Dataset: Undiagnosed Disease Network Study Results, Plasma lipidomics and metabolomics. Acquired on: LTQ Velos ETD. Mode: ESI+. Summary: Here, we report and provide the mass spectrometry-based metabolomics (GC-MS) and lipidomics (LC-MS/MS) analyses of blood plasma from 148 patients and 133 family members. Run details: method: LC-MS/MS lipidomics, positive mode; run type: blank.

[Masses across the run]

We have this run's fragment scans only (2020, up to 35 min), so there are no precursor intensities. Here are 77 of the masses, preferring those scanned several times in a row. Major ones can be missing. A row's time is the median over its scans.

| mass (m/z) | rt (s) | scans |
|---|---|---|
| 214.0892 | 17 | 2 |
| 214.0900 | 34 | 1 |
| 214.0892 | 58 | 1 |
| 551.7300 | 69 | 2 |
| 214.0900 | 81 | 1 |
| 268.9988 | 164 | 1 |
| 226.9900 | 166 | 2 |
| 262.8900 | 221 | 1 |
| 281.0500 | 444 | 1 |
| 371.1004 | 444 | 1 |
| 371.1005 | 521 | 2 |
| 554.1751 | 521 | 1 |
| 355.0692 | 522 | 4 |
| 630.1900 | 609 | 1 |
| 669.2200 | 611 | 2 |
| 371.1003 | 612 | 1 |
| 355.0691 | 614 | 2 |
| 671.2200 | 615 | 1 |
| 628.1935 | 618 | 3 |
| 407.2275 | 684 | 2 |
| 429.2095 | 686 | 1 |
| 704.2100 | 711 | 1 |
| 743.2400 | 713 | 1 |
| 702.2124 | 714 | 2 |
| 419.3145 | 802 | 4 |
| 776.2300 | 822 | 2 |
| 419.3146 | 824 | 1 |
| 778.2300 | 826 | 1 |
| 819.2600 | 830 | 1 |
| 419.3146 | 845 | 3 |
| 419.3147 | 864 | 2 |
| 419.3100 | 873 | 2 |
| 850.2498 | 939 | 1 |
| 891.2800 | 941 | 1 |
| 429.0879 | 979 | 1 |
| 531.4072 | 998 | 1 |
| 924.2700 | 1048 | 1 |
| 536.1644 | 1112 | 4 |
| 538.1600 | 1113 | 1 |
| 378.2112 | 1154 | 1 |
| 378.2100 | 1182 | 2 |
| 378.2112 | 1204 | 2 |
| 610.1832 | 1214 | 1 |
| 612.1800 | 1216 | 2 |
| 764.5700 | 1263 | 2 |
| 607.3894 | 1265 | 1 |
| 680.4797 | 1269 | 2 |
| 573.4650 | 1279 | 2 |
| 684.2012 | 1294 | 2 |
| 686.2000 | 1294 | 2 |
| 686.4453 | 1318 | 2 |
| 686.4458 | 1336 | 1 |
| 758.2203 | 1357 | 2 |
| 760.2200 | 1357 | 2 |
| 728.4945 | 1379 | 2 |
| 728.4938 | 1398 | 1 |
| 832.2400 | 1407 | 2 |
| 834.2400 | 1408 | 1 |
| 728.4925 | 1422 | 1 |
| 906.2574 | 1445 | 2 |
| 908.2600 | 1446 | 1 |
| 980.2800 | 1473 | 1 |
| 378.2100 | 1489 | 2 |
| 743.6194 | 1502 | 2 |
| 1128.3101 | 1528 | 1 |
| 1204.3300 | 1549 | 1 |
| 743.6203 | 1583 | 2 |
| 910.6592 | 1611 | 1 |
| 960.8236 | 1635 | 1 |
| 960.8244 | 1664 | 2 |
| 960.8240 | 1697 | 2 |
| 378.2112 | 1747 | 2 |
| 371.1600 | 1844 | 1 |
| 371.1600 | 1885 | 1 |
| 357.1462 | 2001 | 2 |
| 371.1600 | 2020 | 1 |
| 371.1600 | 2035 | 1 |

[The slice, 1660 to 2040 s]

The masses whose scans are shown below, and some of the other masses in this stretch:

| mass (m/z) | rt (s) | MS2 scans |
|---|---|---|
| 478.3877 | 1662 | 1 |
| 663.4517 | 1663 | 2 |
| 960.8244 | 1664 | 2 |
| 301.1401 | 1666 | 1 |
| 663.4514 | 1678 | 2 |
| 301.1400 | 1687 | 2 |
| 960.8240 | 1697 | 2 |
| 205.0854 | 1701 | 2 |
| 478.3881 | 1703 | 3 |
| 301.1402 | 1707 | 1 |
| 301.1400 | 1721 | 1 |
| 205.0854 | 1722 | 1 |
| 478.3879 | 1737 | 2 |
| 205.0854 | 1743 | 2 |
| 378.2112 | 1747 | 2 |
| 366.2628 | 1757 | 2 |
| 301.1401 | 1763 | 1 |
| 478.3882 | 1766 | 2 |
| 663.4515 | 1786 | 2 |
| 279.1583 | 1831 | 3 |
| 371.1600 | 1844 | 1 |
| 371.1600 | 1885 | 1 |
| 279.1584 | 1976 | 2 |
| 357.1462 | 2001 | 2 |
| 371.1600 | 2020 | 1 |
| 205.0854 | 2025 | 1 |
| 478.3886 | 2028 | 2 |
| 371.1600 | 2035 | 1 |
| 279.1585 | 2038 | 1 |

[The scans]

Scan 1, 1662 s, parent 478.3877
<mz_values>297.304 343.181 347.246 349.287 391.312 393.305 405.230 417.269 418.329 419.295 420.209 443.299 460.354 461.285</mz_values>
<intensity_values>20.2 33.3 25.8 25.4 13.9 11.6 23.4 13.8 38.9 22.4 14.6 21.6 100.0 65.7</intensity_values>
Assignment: Ion formula probably C29H52NO4+. This scan alone may not settle the call.

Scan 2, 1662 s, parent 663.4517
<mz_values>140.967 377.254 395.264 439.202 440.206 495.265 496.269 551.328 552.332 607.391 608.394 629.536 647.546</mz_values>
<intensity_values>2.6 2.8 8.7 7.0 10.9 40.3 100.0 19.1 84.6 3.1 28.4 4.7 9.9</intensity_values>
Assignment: Likely Tris(2,4-di-tert-butylphenyl)phosphate, CC(C)(C)c1ccc(OP(=O)(Oc2ccc(C(C)(C)C)cc2C(C)(C)C)Oc2ccc(C(C)(C)C)cc2C(C)(C)C)c(C(C)(C)C)c1 (C42H63O4P, [M+H]+).

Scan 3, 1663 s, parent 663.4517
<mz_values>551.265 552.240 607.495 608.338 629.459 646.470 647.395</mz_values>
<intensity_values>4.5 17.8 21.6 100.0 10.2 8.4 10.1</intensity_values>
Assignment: Ion formula C42H64O4P+; adduct and structure open. This scan alone may not settle the call. Some main peaks are unassigned, so the spectrum may be mixed.

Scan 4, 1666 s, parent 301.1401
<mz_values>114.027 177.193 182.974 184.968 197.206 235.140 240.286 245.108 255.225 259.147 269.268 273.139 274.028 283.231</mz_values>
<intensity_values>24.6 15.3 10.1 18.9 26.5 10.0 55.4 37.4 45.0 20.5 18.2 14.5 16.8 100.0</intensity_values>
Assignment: Ion formula probably C16H22NaO4+. This scan alone may not settle the call.

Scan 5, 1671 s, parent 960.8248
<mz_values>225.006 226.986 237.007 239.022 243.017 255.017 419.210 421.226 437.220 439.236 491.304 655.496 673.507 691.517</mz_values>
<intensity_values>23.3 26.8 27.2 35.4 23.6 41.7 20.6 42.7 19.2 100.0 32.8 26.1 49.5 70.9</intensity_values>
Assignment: Formula: undetermined. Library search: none.

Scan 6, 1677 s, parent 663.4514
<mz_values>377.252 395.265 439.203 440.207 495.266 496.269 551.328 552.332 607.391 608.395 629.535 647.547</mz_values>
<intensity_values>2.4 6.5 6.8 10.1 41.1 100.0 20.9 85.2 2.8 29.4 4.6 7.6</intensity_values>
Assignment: Likely Tris(2,4-di-tert-butylphenyl)phosphate, CC(C)(C)c1ccc(OP(=O)(Oc2ccc(C(C)(C)C)cc2C(C)(C)C)Oc2ccc(C(C)(C)C)cc2C(C)(C)C)c(C(C)(C)C)c1 (C42H63O4P, [M+H]+). Class: Organic phosphoric acids and derivatives.
Ranked candidates for C42H63O4P [M+H]+:
  Tris(2,4-di-tert-butylphenyl)phosphate, CC(C)(C)c1ccc(OP(=O)(Oc2ccc(C(C)(C)C)cc2C(C)(C)C)Oc2ccc(C(C)(C)C)cc2C(C)(C)C)c(C(C)(C)C)c1 (0.81)
  not listed (0.19)
Annotated peaks:
  439.203 C26H32O4P+
  495.266 C30H40O4P+
  551.328 C34H48O4P+
  552.332 C34H49O4P+•
  608.395 C38H57O4P+•

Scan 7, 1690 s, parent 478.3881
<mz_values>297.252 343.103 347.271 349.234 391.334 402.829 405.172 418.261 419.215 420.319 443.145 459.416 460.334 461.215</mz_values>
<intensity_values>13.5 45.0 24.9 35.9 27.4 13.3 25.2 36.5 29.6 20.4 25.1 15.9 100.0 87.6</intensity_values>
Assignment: Ion formula probably C29H52NO4+. Some main peaks are unassigned, so the spectrum may be mixed.

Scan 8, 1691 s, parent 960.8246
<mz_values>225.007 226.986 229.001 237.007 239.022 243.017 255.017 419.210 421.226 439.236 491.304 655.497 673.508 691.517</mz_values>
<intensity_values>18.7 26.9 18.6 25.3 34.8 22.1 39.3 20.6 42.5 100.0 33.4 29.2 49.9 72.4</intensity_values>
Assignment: Formula: undetermined. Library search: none.

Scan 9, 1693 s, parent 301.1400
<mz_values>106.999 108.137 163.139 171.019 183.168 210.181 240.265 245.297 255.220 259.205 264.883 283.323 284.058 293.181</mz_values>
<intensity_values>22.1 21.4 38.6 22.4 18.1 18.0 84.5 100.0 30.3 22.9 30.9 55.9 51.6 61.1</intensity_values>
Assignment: Ion formula probably C16H22NaO4+. This scan alone may not settle the call.

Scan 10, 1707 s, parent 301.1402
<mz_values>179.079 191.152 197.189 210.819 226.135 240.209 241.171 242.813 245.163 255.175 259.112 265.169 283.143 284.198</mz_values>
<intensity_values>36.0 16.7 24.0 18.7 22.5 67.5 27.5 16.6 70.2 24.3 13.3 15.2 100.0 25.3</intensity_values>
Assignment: Ion formula probably C16H22NaO4+. This scan alone may not settle the call.

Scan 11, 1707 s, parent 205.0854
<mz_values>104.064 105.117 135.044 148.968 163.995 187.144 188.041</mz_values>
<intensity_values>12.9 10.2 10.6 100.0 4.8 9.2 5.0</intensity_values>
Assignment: Ion formula probably C12H13O3+. This scan alone may not settle the call. Some main peaks are unassigned, so the spectrum may be mixed.

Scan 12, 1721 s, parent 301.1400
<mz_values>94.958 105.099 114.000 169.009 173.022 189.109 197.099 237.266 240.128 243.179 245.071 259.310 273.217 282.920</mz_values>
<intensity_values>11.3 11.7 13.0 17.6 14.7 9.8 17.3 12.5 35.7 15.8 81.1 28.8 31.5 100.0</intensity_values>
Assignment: Ion formula C16H22NaO4+; adduct and structure open. This scan alone may not settle the call.

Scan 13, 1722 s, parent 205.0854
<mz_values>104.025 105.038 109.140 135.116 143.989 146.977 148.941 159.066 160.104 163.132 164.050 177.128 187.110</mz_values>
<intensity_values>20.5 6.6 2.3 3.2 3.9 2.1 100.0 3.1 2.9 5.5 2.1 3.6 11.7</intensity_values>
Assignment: Ion formula C12H13O3+; adduct and structure open. This scan alone may not settle the call. Some main peaks are unassigned, so the spectrum may be mixed.

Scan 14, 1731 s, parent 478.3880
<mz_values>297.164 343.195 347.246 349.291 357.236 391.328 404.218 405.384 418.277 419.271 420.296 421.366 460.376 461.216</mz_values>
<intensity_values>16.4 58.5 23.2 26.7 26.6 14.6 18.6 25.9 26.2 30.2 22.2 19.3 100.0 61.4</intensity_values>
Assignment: Ion formula probably C29H52NO4+. Some main peaks are unassigned, so the spectrum may be mixed.

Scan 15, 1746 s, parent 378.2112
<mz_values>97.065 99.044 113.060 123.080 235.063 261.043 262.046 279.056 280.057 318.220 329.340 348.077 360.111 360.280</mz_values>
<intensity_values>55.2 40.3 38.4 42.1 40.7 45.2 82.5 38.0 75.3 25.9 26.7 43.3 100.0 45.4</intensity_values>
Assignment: Ion formula probably C17H32NO8+. The call may need more than this one scan.

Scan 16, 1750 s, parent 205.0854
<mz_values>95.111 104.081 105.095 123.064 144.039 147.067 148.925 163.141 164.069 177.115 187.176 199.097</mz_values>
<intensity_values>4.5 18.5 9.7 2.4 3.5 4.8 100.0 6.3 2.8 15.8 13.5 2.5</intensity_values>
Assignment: Ion formula C12H13O3+; adduct and structure open. This scan alone may not settle the call. Some main peaks are unassigned, so the spectrum may be mixed.

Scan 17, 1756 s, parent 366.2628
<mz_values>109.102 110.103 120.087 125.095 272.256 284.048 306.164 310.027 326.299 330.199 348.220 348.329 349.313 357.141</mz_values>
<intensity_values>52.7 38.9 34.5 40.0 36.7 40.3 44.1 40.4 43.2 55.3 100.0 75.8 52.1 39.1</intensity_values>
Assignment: Ion formula probably C21H36NO4+. This scan alone may not settle the call.

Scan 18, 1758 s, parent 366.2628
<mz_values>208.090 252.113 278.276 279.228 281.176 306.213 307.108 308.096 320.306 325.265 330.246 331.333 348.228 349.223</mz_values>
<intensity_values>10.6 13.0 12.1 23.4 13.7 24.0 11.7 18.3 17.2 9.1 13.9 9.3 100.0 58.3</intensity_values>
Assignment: Ion formula probably C21H36NO4+. This scan alone may not settle the call.

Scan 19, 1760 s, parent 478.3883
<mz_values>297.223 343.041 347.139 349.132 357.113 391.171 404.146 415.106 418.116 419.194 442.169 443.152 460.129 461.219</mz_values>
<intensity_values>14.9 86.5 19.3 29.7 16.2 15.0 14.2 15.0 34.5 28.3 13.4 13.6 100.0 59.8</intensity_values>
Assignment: Ion formula probably C29H52NO4+. Some main peaks are unassigned, so the spectrum may be mixed.

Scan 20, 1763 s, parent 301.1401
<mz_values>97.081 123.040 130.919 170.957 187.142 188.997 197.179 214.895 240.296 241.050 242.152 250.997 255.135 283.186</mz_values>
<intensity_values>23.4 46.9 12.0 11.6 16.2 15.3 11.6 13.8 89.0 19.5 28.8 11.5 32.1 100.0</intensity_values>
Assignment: Ion formula probably C16H22NaO4+. This scan alone may not settle the call.

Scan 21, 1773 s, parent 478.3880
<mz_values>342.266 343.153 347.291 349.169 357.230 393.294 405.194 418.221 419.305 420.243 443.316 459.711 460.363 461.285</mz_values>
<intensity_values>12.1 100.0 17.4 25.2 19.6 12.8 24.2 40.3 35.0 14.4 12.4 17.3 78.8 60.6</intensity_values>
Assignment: Ion formula probably C29H52NO4+. This scan alone may not settle the call. Some main peaks are unassigned, so the spectrum may be mixed.

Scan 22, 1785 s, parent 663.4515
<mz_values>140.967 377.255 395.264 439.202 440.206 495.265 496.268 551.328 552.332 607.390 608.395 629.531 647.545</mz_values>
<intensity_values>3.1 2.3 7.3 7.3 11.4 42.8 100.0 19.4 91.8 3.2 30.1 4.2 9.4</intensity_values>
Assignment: Likely Tris(2,4-di-tert-butylphenyl)phosphate, CC(C)(C)c1ccc(OP(=O)(Oc2ccc(C(C)(C)C)cc2C(C)(C)C)Oc2ccc(C(C)(C)C)cc2C(C)(C)C)c(C(C)(C)C)c1 (C42H63O4P, [M+H]+).

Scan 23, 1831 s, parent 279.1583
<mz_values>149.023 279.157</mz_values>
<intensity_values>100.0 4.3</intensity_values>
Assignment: Ion C16H23O4+, likely [M+H]+ of C16H22O4; structure open.
Ranked candidates for C16H22O4 [M+H]+:
  Octyl hydrogen phthalate, CCCCCCCCOC(=O)c1ccccc1C(=O)O (0.22)
  Diisobutyl phthalate, CC(C)COC(=O)c1ccccc1C(=O)OCC(C)C (0.06)
  Dibutyl phthalate, CCCCOC(=O)c1ccccc1C(=O)OCCCC (0.06)
  not listed (0.66)
Annotated peaks:
  149.023 C8H5O3+
  279.157 precursor

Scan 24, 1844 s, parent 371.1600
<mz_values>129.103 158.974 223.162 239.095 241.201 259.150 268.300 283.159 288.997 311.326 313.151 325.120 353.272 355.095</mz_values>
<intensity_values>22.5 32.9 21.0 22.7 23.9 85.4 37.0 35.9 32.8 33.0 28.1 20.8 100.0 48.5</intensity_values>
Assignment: Losses from the precursor: C2H6O to 325.120. By mass alone: 129.103 C6H13N2O+. Formula: undetermined. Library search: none.

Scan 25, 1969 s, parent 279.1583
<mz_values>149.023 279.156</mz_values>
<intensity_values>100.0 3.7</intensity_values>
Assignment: Ion C16H23O4+, likely [M+H]+ of C16H22O4; structure open.
Ranked candidates for C16H22O4 [M+H]+:
  Octyl hydrogen phthalate, CCCCCCCCOC(=O)c1ccccc1C(=O)O (0.20)
  Diisobutyl phthalate, CC(C)COC(=O)c1ccccc1C(=O)OCC(C)C (0.06)
  Dibutyl phthalate, CCCCOC(=O)c1ccccc1C(=O)OCCCC (0.06)
  not listed (0.68)
Annotated peaks:
  149.023 C8H5O3+
  279.156 precursor

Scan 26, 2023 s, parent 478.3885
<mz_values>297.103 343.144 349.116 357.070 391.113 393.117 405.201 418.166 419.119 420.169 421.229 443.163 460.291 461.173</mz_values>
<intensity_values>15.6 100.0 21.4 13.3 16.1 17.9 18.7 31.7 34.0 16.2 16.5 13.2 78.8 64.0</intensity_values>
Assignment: Ion formula probably C29H52NO4+. This scan alone may not settle the call. Some main peaks are unassigned, so the spectrum may be mixed.

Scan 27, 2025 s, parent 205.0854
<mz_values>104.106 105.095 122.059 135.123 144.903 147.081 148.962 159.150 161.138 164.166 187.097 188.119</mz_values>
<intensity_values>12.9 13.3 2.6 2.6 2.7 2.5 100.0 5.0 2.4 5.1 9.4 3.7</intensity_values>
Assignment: Ion formula probably C12H13O3+. This scan alone may not settle the call. Some main peaks are unassigned, so the spectrum may be mixed.

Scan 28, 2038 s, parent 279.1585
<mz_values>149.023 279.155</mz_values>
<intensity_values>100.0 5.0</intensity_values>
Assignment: Ion C16H23O4+, likely [M+H]+ of C16H22O4; structure open.
Ranked candidates for C16H22O4 [M+H]+:
  Dibutyl phthalate, CCCCOC(=O)c1ccccc1C(=O)OCCCC (0.26)
  Octyl hydrogen phthalate, CCCCCCCCOC(=O)c1ccccc1C(=O)O (0.06)
  Diisobutyl phthalate, CC(C)COC(=O)c1ccccc1C(=O)OCC(C)C (0.06)
  not listed (0.62)
Annotated peaks:
  149.023 C8H5O3+

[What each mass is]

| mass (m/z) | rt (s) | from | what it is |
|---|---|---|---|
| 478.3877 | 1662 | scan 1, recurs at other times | tentatively C29H52NO4+ (perhaps background, or a peak's tail) |
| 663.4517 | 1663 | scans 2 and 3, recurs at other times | likely Tris(2,4-di-tert-butylphenyl)phosphate, C42H63O4P [M+H]+, usually a lab contaminant (perhaps background, or a peak's tail) |
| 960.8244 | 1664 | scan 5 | unassigned |
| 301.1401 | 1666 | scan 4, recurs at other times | tentatively C16H22NaO4+ (perhaps background, or a peak's tail) |
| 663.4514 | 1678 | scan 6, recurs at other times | likely Tris(2,4-di-tert-butylphenyl)phosphate, C42H63O4P [M+H]+, usually a lab contaminant (perhaps background, or a peak's tail) |
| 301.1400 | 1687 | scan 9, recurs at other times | tentatively C16H22NaO4+ (perhaps background, or a peak's tail) |
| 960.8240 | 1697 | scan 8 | unassigned |
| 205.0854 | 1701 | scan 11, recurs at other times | tentatively C12H13O3+ (the spectrum may be mixed) (perhaps background, or a peak's tail) |
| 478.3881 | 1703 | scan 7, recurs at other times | tentatively C29H52NO4+ (the spectrum may be mixed) (perhaps background, or a peak's tail) |
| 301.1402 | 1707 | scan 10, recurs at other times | tentatively C16H22NaO4+ (perhaps background, or a peak's tail) |
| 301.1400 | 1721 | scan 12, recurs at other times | probably C16H22NaO4+ (perhaps background, or a peak's tail) |
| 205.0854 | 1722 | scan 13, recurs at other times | probably C12H13O3+ (the spectrum may be mixed) (perhaps background, or a peak's tail) |
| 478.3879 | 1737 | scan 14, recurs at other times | tentatively C29H52NO4+ (the spectrum may be mixed) (perhaps background, or a peak's tail) |
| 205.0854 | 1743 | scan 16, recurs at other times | probably C12H13O3+ (the spectrum may be mixed) (perhaps background, or a peak's tail) |
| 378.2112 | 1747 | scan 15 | tentatively C17H32NO8+ |
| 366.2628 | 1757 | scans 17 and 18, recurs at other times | tentatively C21H36NO4+ (perhaps background, or a peak's tail) |
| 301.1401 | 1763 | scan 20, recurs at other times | tentatively C16H22NaO4+ (perhaps background, or a peak's tail) |
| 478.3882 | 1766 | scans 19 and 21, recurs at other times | tentatively C29H52NO4+ (the spectrum may be mixed) (perhaps background, or a peak's tail) |
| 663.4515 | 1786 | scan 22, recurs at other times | likely Tris(2,4-di-tert-butylphenyl)phosphate, C42H63O4P [M+H]+, usually a lab contaminant (perhaps background, or a peak's tail) |
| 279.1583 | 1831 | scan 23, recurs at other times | probably C16H22O4 [M+H]+ (perhaps background, or a peak's tail) |
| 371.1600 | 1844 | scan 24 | unassigned |
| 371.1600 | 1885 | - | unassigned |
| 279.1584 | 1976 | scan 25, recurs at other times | probably C16H22O4 [M+H]+ (perhaps background, or a peak's tail) |
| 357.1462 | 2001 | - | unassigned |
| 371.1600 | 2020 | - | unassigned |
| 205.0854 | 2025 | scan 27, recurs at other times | tentatively C12H13O3+ (the spectrum may be mixed) (perhaps background, or a peak's tail) |
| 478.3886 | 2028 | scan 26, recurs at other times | tentatively C29H52NO4+ (the spectrum may be mixed) (perhaps background, or a peak's tail) |
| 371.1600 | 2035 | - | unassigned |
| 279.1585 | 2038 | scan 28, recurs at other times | probably C16H22O4 [M+H]+ (perhaps background, or a peak's tail) |